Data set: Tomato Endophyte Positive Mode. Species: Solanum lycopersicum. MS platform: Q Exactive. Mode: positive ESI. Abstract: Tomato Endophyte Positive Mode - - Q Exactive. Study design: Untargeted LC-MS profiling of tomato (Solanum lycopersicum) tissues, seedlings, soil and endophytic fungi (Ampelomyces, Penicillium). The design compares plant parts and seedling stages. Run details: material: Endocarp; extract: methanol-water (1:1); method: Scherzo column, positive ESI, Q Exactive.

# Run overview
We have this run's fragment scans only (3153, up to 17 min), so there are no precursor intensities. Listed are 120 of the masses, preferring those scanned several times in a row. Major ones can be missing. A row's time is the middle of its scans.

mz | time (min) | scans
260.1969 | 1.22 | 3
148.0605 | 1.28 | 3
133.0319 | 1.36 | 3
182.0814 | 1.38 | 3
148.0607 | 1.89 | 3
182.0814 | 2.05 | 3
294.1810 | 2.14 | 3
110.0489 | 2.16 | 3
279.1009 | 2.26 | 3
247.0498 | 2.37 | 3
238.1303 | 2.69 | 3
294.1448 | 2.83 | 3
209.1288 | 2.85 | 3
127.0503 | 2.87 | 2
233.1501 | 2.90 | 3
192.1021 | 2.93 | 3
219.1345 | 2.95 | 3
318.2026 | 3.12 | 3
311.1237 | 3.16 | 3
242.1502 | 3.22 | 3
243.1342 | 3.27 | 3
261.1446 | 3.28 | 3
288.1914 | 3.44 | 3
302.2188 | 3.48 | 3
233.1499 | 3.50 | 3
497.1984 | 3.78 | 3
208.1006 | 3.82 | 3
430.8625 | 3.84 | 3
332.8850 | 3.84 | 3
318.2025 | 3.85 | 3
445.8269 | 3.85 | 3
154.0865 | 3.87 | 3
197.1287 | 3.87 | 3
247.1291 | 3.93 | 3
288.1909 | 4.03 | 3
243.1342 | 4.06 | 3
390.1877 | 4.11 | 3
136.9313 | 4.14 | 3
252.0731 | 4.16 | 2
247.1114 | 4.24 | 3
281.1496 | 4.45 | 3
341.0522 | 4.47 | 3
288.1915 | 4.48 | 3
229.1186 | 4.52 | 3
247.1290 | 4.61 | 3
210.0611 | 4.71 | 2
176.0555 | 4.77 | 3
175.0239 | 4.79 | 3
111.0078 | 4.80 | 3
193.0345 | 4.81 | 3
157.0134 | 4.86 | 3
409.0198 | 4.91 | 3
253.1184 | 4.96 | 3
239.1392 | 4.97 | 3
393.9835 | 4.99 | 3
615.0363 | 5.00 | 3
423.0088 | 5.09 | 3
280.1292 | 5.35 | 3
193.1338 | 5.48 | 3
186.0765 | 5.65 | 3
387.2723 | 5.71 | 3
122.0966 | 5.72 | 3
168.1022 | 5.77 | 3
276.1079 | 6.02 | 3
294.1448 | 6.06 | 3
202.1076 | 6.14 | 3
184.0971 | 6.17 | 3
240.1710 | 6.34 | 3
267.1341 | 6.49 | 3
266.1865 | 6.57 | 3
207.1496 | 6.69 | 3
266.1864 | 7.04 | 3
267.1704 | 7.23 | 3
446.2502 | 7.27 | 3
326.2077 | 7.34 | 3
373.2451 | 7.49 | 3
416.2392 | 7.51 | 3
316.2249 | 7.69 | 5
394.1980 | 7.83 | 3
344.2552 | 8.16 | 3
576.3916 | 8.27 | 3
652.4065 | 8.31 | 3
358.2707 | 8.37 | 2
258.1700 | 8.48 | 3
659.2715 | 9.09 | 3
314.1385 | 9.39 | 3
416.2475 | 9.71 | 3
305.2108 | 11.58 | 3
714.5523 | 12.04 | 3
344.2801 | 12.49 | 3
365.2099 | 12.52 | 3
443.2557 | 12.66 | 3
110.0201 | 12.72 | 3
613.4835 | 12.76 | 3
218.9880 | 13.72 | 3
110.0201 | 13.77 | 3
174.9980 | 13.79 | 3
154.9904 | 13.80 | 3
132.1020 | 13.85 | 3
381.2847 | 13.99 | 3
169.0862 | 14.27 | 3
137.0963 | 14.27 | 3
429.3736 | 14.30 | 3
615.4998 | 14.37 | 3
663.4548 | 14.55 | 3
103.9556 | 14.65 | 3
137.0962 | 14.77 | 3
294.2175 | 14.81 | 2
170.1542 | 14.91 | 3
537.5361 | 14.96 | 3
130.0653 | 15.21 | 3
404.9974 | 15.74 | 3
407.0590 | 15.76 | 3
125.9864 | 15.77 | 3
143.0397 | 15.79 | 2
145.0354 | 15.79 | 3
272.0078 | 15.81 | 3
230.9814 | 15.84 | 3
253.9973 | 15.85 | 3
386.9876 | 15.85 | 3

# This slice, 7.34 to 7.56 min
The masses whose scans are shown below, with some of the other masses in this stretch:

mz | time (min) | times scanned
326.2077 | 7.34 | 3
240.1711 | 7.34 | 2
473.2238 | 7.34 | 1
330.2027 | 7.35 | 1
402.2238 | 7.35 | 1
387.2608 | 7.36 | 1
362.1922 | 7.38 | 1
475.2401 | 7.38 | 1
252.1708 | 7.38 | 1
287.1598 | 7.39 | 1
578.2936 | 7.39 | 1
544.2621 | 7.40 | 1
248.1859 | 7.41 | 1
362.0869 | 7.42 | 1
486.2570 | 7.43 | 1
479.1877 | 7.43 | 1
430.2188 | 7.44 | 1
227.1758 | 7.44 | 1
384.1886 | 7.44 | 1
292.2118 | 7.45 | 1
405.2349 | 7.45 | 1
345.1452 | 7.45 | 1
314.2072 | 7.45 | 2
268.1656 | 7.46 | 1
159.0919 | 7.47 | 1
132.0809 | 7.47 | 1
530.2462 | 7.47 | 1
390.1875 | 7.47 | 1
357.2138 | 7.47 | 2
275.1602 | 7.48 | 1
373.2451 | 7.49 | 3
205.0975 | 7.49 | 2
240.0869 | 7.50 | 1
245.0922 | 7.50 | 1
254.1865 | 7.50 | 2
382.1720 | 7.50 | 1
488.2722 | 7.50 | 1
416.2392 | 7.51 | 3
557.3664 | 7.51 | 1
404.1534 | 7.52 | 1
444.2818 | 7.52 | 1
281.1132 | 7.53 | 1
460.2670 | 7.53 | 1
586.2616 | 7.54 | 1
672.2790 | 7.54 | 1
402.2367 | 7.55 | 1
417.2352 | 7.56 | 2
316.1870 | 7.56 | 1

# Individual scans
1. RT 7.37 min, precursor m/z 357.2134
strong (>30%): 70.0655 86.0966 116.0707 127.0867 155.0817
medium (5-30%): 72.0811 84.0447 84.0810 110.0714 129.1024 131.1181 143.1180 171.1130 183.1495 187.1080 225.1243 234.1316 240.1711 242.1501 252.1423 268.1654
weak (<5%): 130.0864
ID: C16H29N4O5+; most likely C16H28N4O5 as [M+H]+. No structure assigned. Class: Polypeptides.
Possible structures for C16H28N4O5 [M+H]+ (probability):
- CCC(C)C(NC(=O)CNC(=O)C1CCCN1)C(=O)NC(C)C(=O)O (in silico): 8%
- CC(C)CC(NC(=O)CNC(=O)C1CCCN1)C(=O)NC(C)C(=O)O (in silico): 3%
- none of these: 89%
Peak assignments:
- 268.1654 = C13H22N3O3+ (loss of C3H7NO2)
- 242.1501 = C11H20N3O3+
- 240.1711 = C12H22N3O2+
- 225.1243 = C11H17N2O3+
- 187.1080 = C8H15N2O3+
- 183.1495 = C10H19N2O+
- 171.1130 = C8H15N2O2+
- 155.0817 = C7H11N2O2+
- 143.1180 = C7H15N2O+
- 131.1181 = C6H15N2O+
- 130.0864 = C6H12NO2+
- 129.1024 = C6H13N2O+
- 127.0867 = C6H11N2O+
- 116.0707 = C5H10NO2+
- 110.0714 = C5H8N3+
- 86.0966 = C5H12N+
- 84.0810 = C5H10N+
- 84.0447 = C4H6NO+
- 72.0811 = C4H10N+
- 70.0655 = C4H8N+

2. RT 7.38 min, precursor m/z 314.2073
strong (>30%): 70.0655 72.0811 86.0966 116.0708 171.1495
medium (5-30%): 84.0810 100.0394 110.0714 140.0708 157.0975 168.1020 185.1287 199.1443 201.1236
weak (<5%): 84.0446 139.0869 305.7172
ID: [M+H]+ of C15H27N3O4; a weak lead is Val-Val-Pro, CC(C)C(N)C(=O)NC(C(=O)N1CCCC1C(=O)O)C(C)C or something close to it. Class: Carboxylic acids and derivatives.
Peak assignments:
- 201.1236 = C9H17N2O3+
- 199.1443 = C10H19N2O2+
- 185.1287 = C9H17N2O2+
- 171.1495 = C9H19N2O+
- 168.1020 = C9H14NO2+
- 157.0975 = C7H13N2O2+
- 140.0708 = C7H10NO2+
- 139.0869 = C7H11N2O+
- 116.0708 = C5H10NO2+
- 110.0714 = C5H8N3+
- 100.0394 = C4H6NO2+
- 86.0966 = C5H12N+
- 84.0810 = C5H10N+
- 84.0446 = C4H6NO+
- 72.0811 = C4H10N+
- 70.0655 = C4H8N+

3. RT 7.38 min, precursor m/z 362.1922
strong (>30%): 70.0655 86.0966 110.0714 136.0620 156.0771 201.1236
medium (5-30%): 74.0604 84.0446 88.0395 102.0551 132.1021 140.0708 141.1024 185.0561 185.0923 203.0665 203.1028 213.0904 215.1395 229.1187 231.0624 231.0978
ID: C15H28N3O7+; most likely C15H27N3O7 as [M+H]+. No structure assigned.
Peak assignments:
- 231.0978 = C9H15N2O5+
- 231.0624 = C8H11N2O6+
- 229.1187 = C10H17N2O4+
- 215.1395 = C10H19N2O3+
- 213.0904 = C14H13O2+
- 203.1028 = C8H15N2O4+
- 203.0665 = C7H11N2O5+
- 201.1236 = C9H17N2O3+
- 185.0923 = C8H13N2O3+
- 185.0561 = C7H9N2O4+
- 156.0771 = C6H10N3O2+
- 141.1024 = C7H13N2O+
- 140.0708 = C7H10NO2+
- 132.1021 = C6H14NO2+
- 110.0714 = C5H8N3+
- 102.0551 = C4H8NO2+
- 88.0395 = C3H6NO2+
- 86.0966 = C5H12N+
- 84.0446 = C4H6NO+
- 74.0604 = C3H8NO+
- 70.0655 = C4H8N+

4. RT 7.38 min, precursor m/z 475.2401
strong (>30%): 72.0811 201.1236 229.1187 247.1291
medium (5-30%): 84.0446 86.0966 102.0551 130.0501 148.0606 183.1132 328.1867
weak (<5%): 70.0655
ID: C20H35N4O9+; most likely C20H34N4O9 as [M+H]+. No structure assigned. Class: Polypeptides.
Possible structures for C20H34N4O9 [M+H]+ (probability):
- CC(C)C(NC(=O)C(N)CCC(=O)O)C(=O)NC(C(=O)NC(CCC(=O)O)C(=O)O)C(C)C (in silico): 20%
- none of these: 80%
Peak assignments:
- 328.1867 = C15H26N3O5+
- 247.1291 = C10H19N2O5+
- 229.1187 = C10H17N2O4+
- 201.1236 = C9H17N2O3+
- 183.1132 = C9H15N2O2+
- 148.0606 = C5H10NO4+
- 130.0501 = C5H8NO3+
- 102.0551 = C4H8NO2+
- 86.0966 = C5H12N+
- 84.0446 = C4H6NO+
- 72.0811 = C4H10N+
- 70.0655 = C4H8N+

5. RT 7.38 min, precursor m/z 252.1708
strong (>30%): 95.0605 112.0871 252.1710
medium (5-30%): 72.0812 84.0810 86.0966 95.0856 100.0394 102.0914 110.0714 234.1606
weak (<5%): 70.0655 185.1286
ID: C13H22N3O2+; most likely C13H21N3O2 as [M+H]+. No structure assigned.
Peak assignments:
- 252.1710 = C13H22N3O2+ precursor
- 234.1606 = C13H20N3O+ (loss of H2O)
- 185.1286 = C9H17N2O2+ (loss of C4H5N)
- 112.0871 = C5H10N3+
- 110.0714 = C5H8N3+
- 102.0914 = C5H12NO+
- 100.0394 = C4H6NO2+
- 95.0856 = C7H11+
- 95.0605 = C5H7N2+
- 86.0966 = C5H12N+
- 84.0810 = C5H10N+
- 72.0812 = C4H10N+
- 70.0655 = C4H8N+

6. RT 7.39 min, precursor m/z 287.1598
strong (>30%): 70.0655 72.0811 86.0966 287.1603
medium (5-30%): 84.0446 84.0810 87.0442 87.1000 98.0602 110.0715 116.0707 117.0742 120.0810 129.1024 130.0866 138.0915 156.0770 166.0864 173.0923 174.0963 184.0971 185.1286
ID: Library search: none. Candidate ion formulas, none certain: C13H23N2O5+ 0.09. Precursor loses C8H13NO5 to 84.0810. Fragments with one fitting formula: 173.0923 C7H13N2O3+, 138.0915 C8H12NO+, 130.0866 C6H12NO2+, 129.1024 C6H13N2O+, 120.0810 C8H10N+, 116.0707 C5H10NO2+, 110.0715 C5H8N3+, 98.0602 C5H8NO+, 87.0442 C4H7O2+, 86.0966 C5H12N+, 84.0810 C5H10N+, 84.0446 C4H6NO+, 72.0811 C4H10N+, 70.0655 C4H8N+. Possible markers: 120.0810 (phenylalanine immonium), 110.0715 (histidine immonium), 86.0966 (leucine or isoleucine immonium).

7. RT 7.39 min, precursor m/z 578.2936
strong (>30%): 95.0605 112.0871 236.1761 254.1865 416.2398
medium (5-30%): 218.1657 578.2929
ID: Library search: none. Candidate ion formulas, none certain: C25H44N3O12+ 0.20. Precursor loses C6H10O5 to 416.2398, C12H20O10 to 254.1865. Fragments with one fitting formula: 112.0871 C5H10N3+, 95.0605 C5H7N2+.

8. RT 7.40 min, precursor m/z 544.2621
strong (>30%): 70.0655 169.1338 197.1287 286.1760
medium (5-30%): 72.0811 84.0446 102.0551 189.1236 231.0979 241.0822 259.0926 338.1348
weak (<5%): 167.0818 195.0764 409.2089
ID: C23H38N5O10+; most likely C23H37N5O10 as [M+H]+. No structure assigned. Class: Polypeptides.
Possible structures for C23H37N5O10 [M+H]+ (probability):
- CC(NC(=O)C(NC(=O)C1CCCN1C(=O)C(CCC(=O)O)NC(=O)C(N)CCC(=O)O)C(C)C)C(=O)O (in silico): 12%
- none of these: 88%
Peak assignments:
- 338.1348 = C15H20N3O6+
- 286.1760 = C13H24N3O4+
- 259.0926 = C10H15N2O6+
- 241.0822 = C10H13N2O5+
- 231.0979 = C9H15N2O5+
- 197.1287 = C10H17N2O2+
- 195.0764 = C9H11N2O3+
- 189.1236 = C8H17N2O3+
- 169.1338 = C9H17N2O+
- 167.0818 = C8H11N2O2+
- 102.0551 = C4H8NO2+
- 84.0446 = C4H6NO+
- 72.0811 = C4H10N+
- 70.0655 = C4H8N+

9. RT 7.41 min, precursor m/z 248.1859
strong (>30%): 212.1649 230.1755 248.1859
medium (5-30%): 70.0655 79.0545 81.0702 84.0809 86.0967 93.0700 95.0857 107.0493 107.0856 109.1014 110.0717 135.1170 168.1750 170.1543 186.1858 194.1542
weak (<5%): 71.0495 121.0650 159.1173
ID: C12H26NO4+; most likely C12H25NO4 as [M+H]+. No structure assigned.
Peak assignments:
- 248.1859 = C12H26NO4+ precursor
- 230.1755 = C12H24NO3+ (loss of H2O)
- 212.1649 = C12H22NO2+ (loss of 2 H2O)
- 194.1542 = C12H20NO+ (loss of 3 H2O)
- 186.1858 = C11H24NO+ (loss of CH2O3)
- 170.1543 = C10H20NO+ (loss of C2H6O3)
- 168.1750 = C11H22N+ (loss of CH4O4)
- 159.1173 = C12H15+
- 135.1170 = C10H15+
- 121.0650 = C8H9O+
- 109.1014 = C8H13+
- 107.0856 = C8H11+
- 107.0493 = C7H7O+
- 95.0857 = C7H11+
- 93.0700 = C7H9+
- 86.0967 = C5H12N+
- 84.0809 = C5H10N+
- 81.0702 = C6H9+
- 79.0545 = C6H7+
- 71.0495 = C4H7O+
- 70.0655 = C4H8N+

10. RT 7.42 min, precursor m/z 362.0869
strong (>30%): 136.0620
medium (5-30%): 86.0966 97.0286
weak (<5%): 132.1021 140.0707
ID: C11H17N5O7P+; most likely C11H16N5O7P as [M+H]+. No structure assigned.
Possible structures for C11H16N5O7P [M+H]+ (probability):
- COP(=O)(O)OCC1OC(n2cnc3c(N)ncnc32)C(O)C1O: 21%
- 2'-O-methyladenosine 5'-monophosphate, COC1C(O)C(COP(=O)(O)O)OC1n1cnc2c(N)ncnc21: 4%
- none of these: 75%
Peak assignments:
- 136.0620 = C5H6N5+
- 132.1021 = C6H14NO2+
- 97.0286 = C5H5O2+
- 86.0966 = C5H12N+

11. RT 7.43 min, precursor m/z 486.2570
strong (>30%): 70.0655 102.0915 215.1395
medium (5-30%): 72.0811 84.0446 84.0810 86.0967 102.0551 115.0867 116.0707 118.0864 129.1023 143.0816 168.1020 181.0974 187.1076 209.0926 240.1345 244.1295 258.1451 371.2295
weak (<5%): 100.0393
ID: C21H36N5O8+; most likely C21H35N5O8 as [M+H]+. No structure assigned. Class: Polypeptides.
Possible structures for C21H35N5O8 [M+H]+ (probability):
- CC(N)C(=O)NC(C)C(=O)NC(CCC(=O)O)C(=O)N1CCCC1C(=O)NC(C(=O)O)C(C)C (in silico): 17%
- none of these: 83%
Peak assignments:
- 371.2295 = C17H31N4O5+
- 258.1451 = C11H20N3O4+
- 244.1295 = C10H18N3O4+
- 240.1345 = C11H18N3O3+
- 215.1395 = C10H19N2O3+
- 209.0926 = C10H13N2O3+
- 187.1076 = C8H15N2O3+
- 181.0974 = C9H13N2O2+
- 168.1020 = C9H14NO2+
- 143.0816 = C6H11N2O2+
- 129.1023 = C6H13N2O+
- 118.0864 = C5H12NO2+
- 116.0707 = C5H10NO2+
- 115.0867 = C5H11N2O+
- 102.0915 = C5H12NO+
- 102.0551 = C4H8NO2+
- 100.0393 = C4H6NO2+
- 86.0967 = C5H12N+
- 84.0810 = C5H10N+
- 84.0446 = C4H6NO+
- 72.0811 = C4H10N+
- 70.0655 = C4H8N+

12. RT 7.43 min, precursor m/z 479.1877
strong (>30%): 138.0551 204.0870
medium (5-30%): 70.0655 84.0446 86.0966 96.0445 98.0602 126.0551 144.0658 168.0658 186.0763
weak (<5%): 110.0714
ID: [M+H-H2O]+ of C19H32N2O13; probably (NAG)(NAM)-None, CC(=O)NC1C(OC2C(CO)OC(O)C(NC(C)=O)C2OC(C)C(=O)O)OC(CO)C(O)C1O or a near isomer. Class: Organooxygen compounds.
Possible structures (probability):
- (NAG)(NAM)-None, CC(=O)NC1C(OC2C(CO)OC(O)C(NC(C)=O)C2OC(C)C(=O)O)OC(CO)C(O)C1O as [M+H-H2O]+: 34%
- (NAG)(anNAM)-None, CC(=O)NC1C(OC2C3COC(O3)C(NC(C)=O)C2OC(C)C(=O)O)OC(CO)C(O)C1O as [M+H]+: 7%
- beta-MurNAc-(1->4)-GlcpNAc, CC(=O)NC1C(O)OC(CO)C(OC2OC(CO)C(O)C(OC(C)C(=O)O)C2NC(C)=O)C1O as [M+H-H2O]+: 7%
- CC(=O)NC1C(OC(=O)C(C)OC2C(O)C(CO)OC(O)C2NC(C)=O)OC(CO)C(O)C1O as [M+H-H2O]+: 3%
- none of these: 49%
Peak assignments:
- 204.0870 = C8H14NO5+
- 186.0763 = C8H12NO4+
- 168.0658 = C8H10NO3+
- 144.0658 = C6H10NO3+
- 138.0551 = C7H8NO2+
- 126.0551 = C6H8NO2+
- 98.0602 = C5H8NO+
- 96.0445 = C5H6NO+
- 86.0966 = C5H12N+
- 84.0446 = C4H6NO+
- 70.0655 = C4H8N+

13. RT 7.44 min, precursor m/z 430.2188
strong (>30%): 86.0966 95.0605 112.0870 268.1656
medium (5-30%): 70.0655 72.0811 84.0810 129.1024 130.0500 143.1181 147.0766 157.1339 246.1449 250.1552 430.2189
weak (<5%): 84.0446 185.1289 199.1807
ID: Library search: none. Candidate ion formulas, none certain: C19H32N3O8+ 0.83. Top candidate: [M+H]+ of C19H31N3O8. Assuming C19H32N3O8+: fragments: 268.1656 C13H22N3O3+, 250.1552 C13H20N3O2+, 246.1449 C10H20N3O4+, 199.1807 C11H23N2O+, 185.1289 C9H17N2O2+, 157.1339 C8H17N2O+, 147.0766 C5H11N2O3+, 143.1181 C7H15N2O+, 130.0500 C5H8NO3+, 129.1024 C6H13N2O+, 112.0870 C5H10N3+, 95.0605 C5H7N2+, 86.0966 C5H12N+, 84.0810 C5H10N+, 84.0446 C4H6NO+, 72.0811 C4H10N+, 70.0655 C4H8N+. Precursor loses C6H10O5 to 268.1656, C6H12O6 to 250.1552.

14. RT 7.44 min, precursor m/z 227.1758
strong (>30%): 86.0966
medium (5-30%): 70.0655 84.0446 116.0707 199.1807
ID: [M+H-H2O]+ of C12H24N2O3; a weak lead is Leucylleucine, CC(C)CC(N)C(=O)NC(CC(C)C)C(=O)O or something close to it. Class: Carboxylic acids and derivatives.
Possible structures (probability):
- Leucylleucine, CC(C)CC(N)C(=O)NC(CC(C)C)C(=O)O as [M+H-H2O]+: 27%
- Cyclo(L-leucyl-leucyl), CC(C)CC1NC(=O)C(CC(C)C)NC1=O as [M+H]+: 16%
- none of these: 57%
Peak assignments:
- 199.1807 = C11H23N2O+ (loss of CO)
- 116.0707 = C5H10NO2+
- 86.0966 = C5H12N+
- 84.0446 = C4H6NO+
- 70.0655 = C4H8N+

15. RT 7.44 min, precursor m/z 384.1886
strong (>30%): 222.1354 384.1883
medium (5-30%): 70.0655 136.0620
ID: C16H26N5O6+; most likely C16H25N5O6 as [M+H]+. No structure assigned.
Possible structures for C16H25N5O6 [M+H]+ (probability):
- Dihydrozeatin O-Glucoside, CC(CCNc1ncnc2[nH]cnc12)COC1OC(CO)C(O)C(O)C1O: 22%
- Dihydrozeatin-9-glucoside, CC(CO)CCNc1ncnc2c1ncn2C1OC(CO)C(O)C(O)C1O: 20%
- dihydrozeatin-7-N-glucose, CC(CO)CCNc1ncnc2ncn(C3OC(CO)C(O)C(O)C3O)c12: 19%
- none of these: 39%
Peak assignments:
- 384.1883 = C16H26N5O6+ precursor
- 222.1354 = C10H16N5O+
- 136.0620 = C5H6N5+
- 70.0655 = C4H8N+

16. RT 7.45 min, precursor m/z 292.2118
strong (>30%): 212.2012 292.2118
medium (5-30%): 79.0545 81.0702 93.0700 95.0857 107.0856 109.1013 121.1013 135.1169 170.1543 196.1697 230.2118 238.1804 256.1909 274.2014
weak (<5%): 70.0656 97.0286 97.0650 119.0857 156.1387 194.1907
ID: Best ion formula, uncertain: C14H30NO5+. This ion alone may not settle the call.
Peak assignments:
- 292.2118 = C14H30NO5+ precursor
- 274.2014 = C14H28NO4+ (loss of H2O)
- 256.1909 = C14H26NO3+ (loss of 2 H2O)
- 238.1804 = C14H24NO2+ (loss of 3 H2O)
- 230.2118 = C13H28NO2+ (loss of CH2O3)
- 212.2012 = C13H26NO+ (loss of CH4O4)
- 196.1697 = C12H22NO+
- 194.1907 = C13H24N+
- 170.1543 = C10H20NO+
- 156.1387 = C9H18NO+
- 135.1169 = C10H15+
- 121.1013 = C9H13+
- 119.0857 = C9H11+
- 109.1013 = C8H13+
- 107.0856 = C8H11+
- 97.0650 = C6H9O+
- 97.0286 = C5H5O2+
- 95.0857 = C7H11+
- 93.0700 = C7H9+
- 81.0702 = C6H9+
- 79.0545 = C6H7+
- 70.0656 = C4H8N+

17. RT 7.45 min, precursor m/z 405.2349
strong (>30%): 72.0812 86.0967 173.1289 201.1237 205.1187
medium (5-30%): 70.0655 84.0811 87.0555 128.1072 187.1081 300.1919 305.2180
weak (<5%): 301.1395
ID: C17H33N4O7+; most likely C17H32N4O7 as [M+H]+. No structure assigned. Class: Polypeptides.
Possible structures for C17H32N4O7 [M+H]+ (probability):
- CC(C)CC(NC(=O)C(N)CO)C(=O)NC(C(=O)NC(CO)C(=O)O)C(C)C (in silico): 11%
- none of these: 89%
Peak assignments:
- 305.2180 = C13H29N4O4+
- 301.1395 = C13H21N2O6+
- 300.1919 = C14H26N3O4+
- 205.1187 = C8H17N2O4+
- 201.1237 = C9H17N2O3+
- 187.1081 = C8H15N2O3+
- 173.1289 = C8H17N2O2+
- 128.1072 = C7H14NO+
- 87.0555 = C3H7N2O+
- 86.0967 = C5H12N+
- 84.0811 = C5H10N+
- 72.0812 = C4H10N+
- 70.0655 = C4H8N+

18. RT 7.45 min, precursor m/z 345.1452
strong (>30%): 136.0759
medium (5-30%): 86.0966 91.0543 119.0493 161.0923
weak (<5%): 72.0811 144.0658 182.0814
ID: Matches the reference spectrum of Tyr-Tyr. Formula C18H20N2O5, ion [M+H]+, structure NC(Cc1ccc(O)cc1)C(=O)NC(Cc1ccc(O)cc1)C(=O)O. Belongs to Organic acids and derivatives / Carboxylic acids and derivatives.
Peak assignments:
- 182.0814 = C9H12NO3+ (piece *NC(Cc1ccc(O)cc1)C(=O)O)
- 136.0759 = C8H10NO+ tyrosine immonium
- 119.0493 = C8H7O+
- 91.0543 = C7H7+ benzyl/tropylium

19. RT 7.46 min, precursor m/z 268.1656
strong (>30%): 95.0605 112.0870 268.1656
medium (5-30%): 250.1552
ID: Ion formula C13H22N3O3+; adduct and structure open. Class: Fatty Acyls.
Peak assignments:
- 268.1656 = C13H22N3O3+ precursor
- 250.1552 = C13H20N3O2+ (loss of H2O)
- 112.0870 = C5H10N3+
- 95.0605 = C5H7N2+

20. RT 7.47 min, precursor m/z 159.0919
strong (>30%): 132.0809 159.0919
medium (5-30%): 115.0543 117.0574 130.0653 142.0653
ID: Ion formula C10H11N2+; adduct and structure open.
Peak assignments:
- 159.0919 = C10H11N2+ precursor
- 142.0653 = C10H8N+ (loss of NH3)
- 132.0809 = C9H10N+ (loss of HCN)
- 130.0653 = C9H8N+ (loss of CH3N)
- 115.0543 = C9H7+ (loss of CH4N2)

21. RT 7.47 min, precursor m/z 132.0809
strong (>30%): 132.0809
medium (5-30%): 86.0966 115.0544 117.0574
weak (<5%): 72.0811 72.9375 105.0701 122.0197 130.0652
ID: Ion formula C9H10N+; adduct and structure open. Class: Indoles and derivatives.
Peak assignments:
- 132.0809 = C9H10N+ precursor
- 117.0574 = C8H7N+•
- 115.0544 = C9H7+ (loss of NH3)
- 105.0701 = C8H9+ (loss of HCN)

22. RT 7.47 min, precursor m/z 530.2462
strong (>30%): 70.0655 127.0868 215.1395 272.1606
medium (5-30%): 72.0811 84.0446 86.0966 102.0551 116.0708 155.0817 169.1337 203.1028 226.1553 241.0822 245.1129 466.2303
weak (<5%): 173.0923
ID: Best ion formula, uncertain: C22H36N5O10+.
Peak assignments:
- 466.2303 = C21H32N5O7+ (loss of CH2O2 + H2O)
- 272.1606 = C12H22N3O4+
- 245.1129 = C10H17N2O5+
- 241.0822 = C10H13N2O5+
- 226.1553 = C11H20N3O2+
- 215.1395 = C10H19N2O3+
- 203.1028 = C8H15N2O4+
- 173.0923 = C7H13N2O3+
- 169.1337 = C9H17N2O+
- 155.0817 = C7H11N2O2+
- 127.0868 = C6H11N2O+
- 116.0708 = C5H10NO2+
- 102.0551 = C4H8NO2+
- 86.0966 = C5H12N+
- 84.0446 = C4H6NO+
- 72.0811 = C4H10N+
- 70.0655 = C4H8N+

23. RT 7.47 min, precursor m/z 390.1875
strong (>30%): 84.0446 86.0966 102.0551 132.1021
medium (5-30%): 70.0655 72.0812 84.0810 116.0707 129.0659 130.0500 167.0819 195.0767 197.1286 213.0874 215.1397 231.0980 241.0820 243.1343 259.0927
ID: [M+H]+ of C16H27N3O8; a weak lead is Glu-Glu-Leu, CC(C)CC(NC(=O)C(CCC(=O)O)NC(=O)C(N)CCC(=O)O)C(=O)O or something close to it. Class: Polypeptides.
Possible structures for C16H27N3O8 [M+H]+ (probability):
- Glu-Glu-Leu, CC(C)CC(NC(=O)C(CCC(=O)O)NC(=O)C(N)CCC(=O)O)C(=O)O: 30%
- Glu-Glu-Ile, CCC(C)C(NC(=O)C(CCC(=O)O)NC(=O)C(N)CCC(=O)O)C(=O)O: 5%
- none of these: 65%
Peak assignments:
- 259.0927 = C10H15N2O6+
- 243.1343 = C11H19N2O4+
- 241.0820 = C10H13N2O5+
- 231.0980 = C9H15N2O5+
- 215.1397 = C10H19N2O3+
- 213.0874 = C9H13N2O4+
- 197.1286 = C10H17N2O2+
- 195.0767 = C9H11N2O3+
- 167.0819 = C8H11N2O2+
- 132.1021 = C6H14NO2+
- 130.0500 = C5H8NO3+
- 129.0659 = C5H9N2O2+
- 116.0707 = C5H10NO2+
- 102.0551 = C4H8NO2+
- 86.0966 = C5H12N+
- 84.0810 = C5H10N+
- 84.0446 = C4H6NO+
- 72.0812 = C4H10N+
- 70.0655 = C4H8N+

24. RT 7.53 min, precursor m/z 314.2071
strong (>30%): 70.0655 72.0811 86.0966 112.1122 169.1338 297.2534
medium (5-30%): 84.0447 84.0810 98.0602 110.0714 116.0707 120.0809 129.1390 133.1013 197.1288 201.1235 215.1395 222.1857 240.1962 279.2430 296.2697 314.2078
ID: [M+H]+ of C15H27N3O4; a weak lead is Pro-Val-Val, CC(C)C(NC(=O)C(NC(=O)C1CCCN1)C(C)C)C(=O)O or something close to it.
Peak assignments:
- 314.2078 = C15H28N3O4+ precursor
- 240.1962 = C14H26NO2+ (loss of CH2N2O2)
- 222.1857 = C14H24NO+ (loss of CH4N2O3)
- 215.1395 = C10H19N2O3+ (loss of C5H9NO)
- 201.1235 = C9H17N2O3+
- 197.1288 = C10H17N2O2+
- 169.1338 = C9H17N2O+
- 133.1013 = C10H13+
- 129.1390 = C7H17N2+
- 120.0809 = C8H10N+
- 116.0707 = C5H10NO2+
- 112.1122 = C7H14N+
- 110.0714 = C5H8N3+
- 98.0602 = C5H8NO+
- 86.0966 = C5H12N+
- 84.0810 = C5H10N+
- 84.0447 = C4H6NO+
- 72.0811 = C4H10N+
- 70.0655 = C4H8N+

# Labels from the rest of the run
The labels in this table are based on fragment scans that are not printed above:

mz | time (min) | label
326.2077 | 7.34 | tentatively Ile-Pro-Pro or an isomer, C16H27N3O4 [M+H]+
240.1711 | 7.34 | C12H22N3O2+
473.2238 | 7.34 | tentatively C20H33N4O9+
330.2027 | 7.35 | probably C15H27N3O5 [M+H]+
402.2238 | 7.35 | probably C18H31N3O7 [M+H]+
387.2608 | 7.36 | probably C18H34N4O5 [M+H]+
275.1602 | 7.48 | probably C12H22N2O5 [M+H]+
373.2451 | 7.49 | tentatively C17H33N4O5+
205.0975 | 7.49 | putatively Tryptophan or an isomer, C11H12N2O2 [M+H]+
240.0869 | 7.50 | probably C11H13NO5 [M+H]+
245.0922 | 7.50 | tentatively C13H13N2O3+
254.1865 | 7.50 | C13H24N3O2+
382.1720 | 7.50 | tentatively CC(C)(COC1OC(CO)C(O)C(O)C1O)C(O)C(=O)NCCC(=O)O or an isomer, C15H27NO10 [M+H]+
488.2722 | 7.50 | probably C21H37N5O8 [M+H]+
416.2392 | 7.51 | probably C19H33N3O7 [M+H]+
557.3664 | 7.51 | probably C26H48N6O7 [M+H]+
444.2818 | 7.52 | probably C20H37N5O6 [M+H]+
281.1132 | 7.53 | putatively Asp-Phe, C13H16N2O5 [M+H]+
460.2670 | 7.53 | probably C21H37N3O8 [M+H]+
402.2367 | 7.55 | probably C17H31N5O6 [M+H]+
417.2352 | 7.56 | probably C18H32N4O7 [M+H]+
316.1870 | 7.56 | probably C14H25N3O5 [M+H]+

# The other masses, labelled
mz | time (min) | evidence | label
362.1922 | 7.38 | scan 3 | probably C15H27N3O7 [M+H]+
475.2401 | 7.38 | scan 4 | probably C20H34N4O9 [M+H]+
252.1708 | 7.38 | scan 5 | probably C13H21N3O2 [M+H]+
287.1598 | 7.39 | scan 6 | unknown
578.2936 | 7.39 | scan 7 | unknown
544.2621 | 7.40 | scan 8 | probably C23H37N5O10 [M+H]+
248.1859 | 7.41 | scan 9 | probably C12H25NO4 [M+H]+
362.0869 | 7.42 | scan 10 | probably C11H16N5O7P [M+H]+
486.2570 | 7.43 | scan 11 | probably C21H35N5O8 [M+H]+
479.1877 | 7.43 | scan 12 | likely (NAG)(NAM)-None or an isomer, C19H32N2O13 [M+H-H2O]+
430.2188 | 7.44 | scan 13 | unknown
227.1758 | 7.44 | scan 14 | tentatively Leucylleucine or an isomer, C12H24N2O3 [M+H-H2O]+
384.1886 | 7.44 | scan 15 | probably C16H25N5O6 [M+H]+
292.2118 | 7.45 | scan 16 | tentatively C14H30NO5+
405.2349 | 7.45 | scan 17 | probably C17H32N4O7 [M+H]+
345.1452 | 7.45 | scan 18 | putatively Tyr-Tyr, C18H20N2O5 [M+H]+
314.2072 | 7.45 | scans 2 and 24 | tentatively Val-Val-Pro or an isomer, C15H27N3O4 [M+H]+
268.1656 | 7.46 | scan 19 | C13H22N3O3+
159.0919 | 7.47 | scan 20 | C10H11N2+
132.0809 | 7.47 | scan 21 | C9H10N+
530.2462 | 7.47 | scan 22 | tentatively C22H36N5O10+
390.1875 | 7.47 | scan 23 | tentatively Glu-Glu-Leu or an isomer, C16H27N3O8 [M+H]+
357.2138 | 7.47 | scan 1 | probably C16H28N4O5 [M+H]+
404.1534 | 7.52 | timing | probably [M+Na]+ of the molecule that gives 382.1720 (C15H27NO10)
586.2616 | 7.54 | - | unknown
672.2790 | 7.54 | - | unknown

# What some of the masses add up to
- At 7.50 min, 2 masses probably come from one molecule, tentatively CC(C)(COC1OC(CO)C(O)C(O)C1O)C(O)C(=O)NCCC(=O)O or an isomer (C15H27NO10): 382.1720 [M+H]+ and 404.1534 [M+Na]+.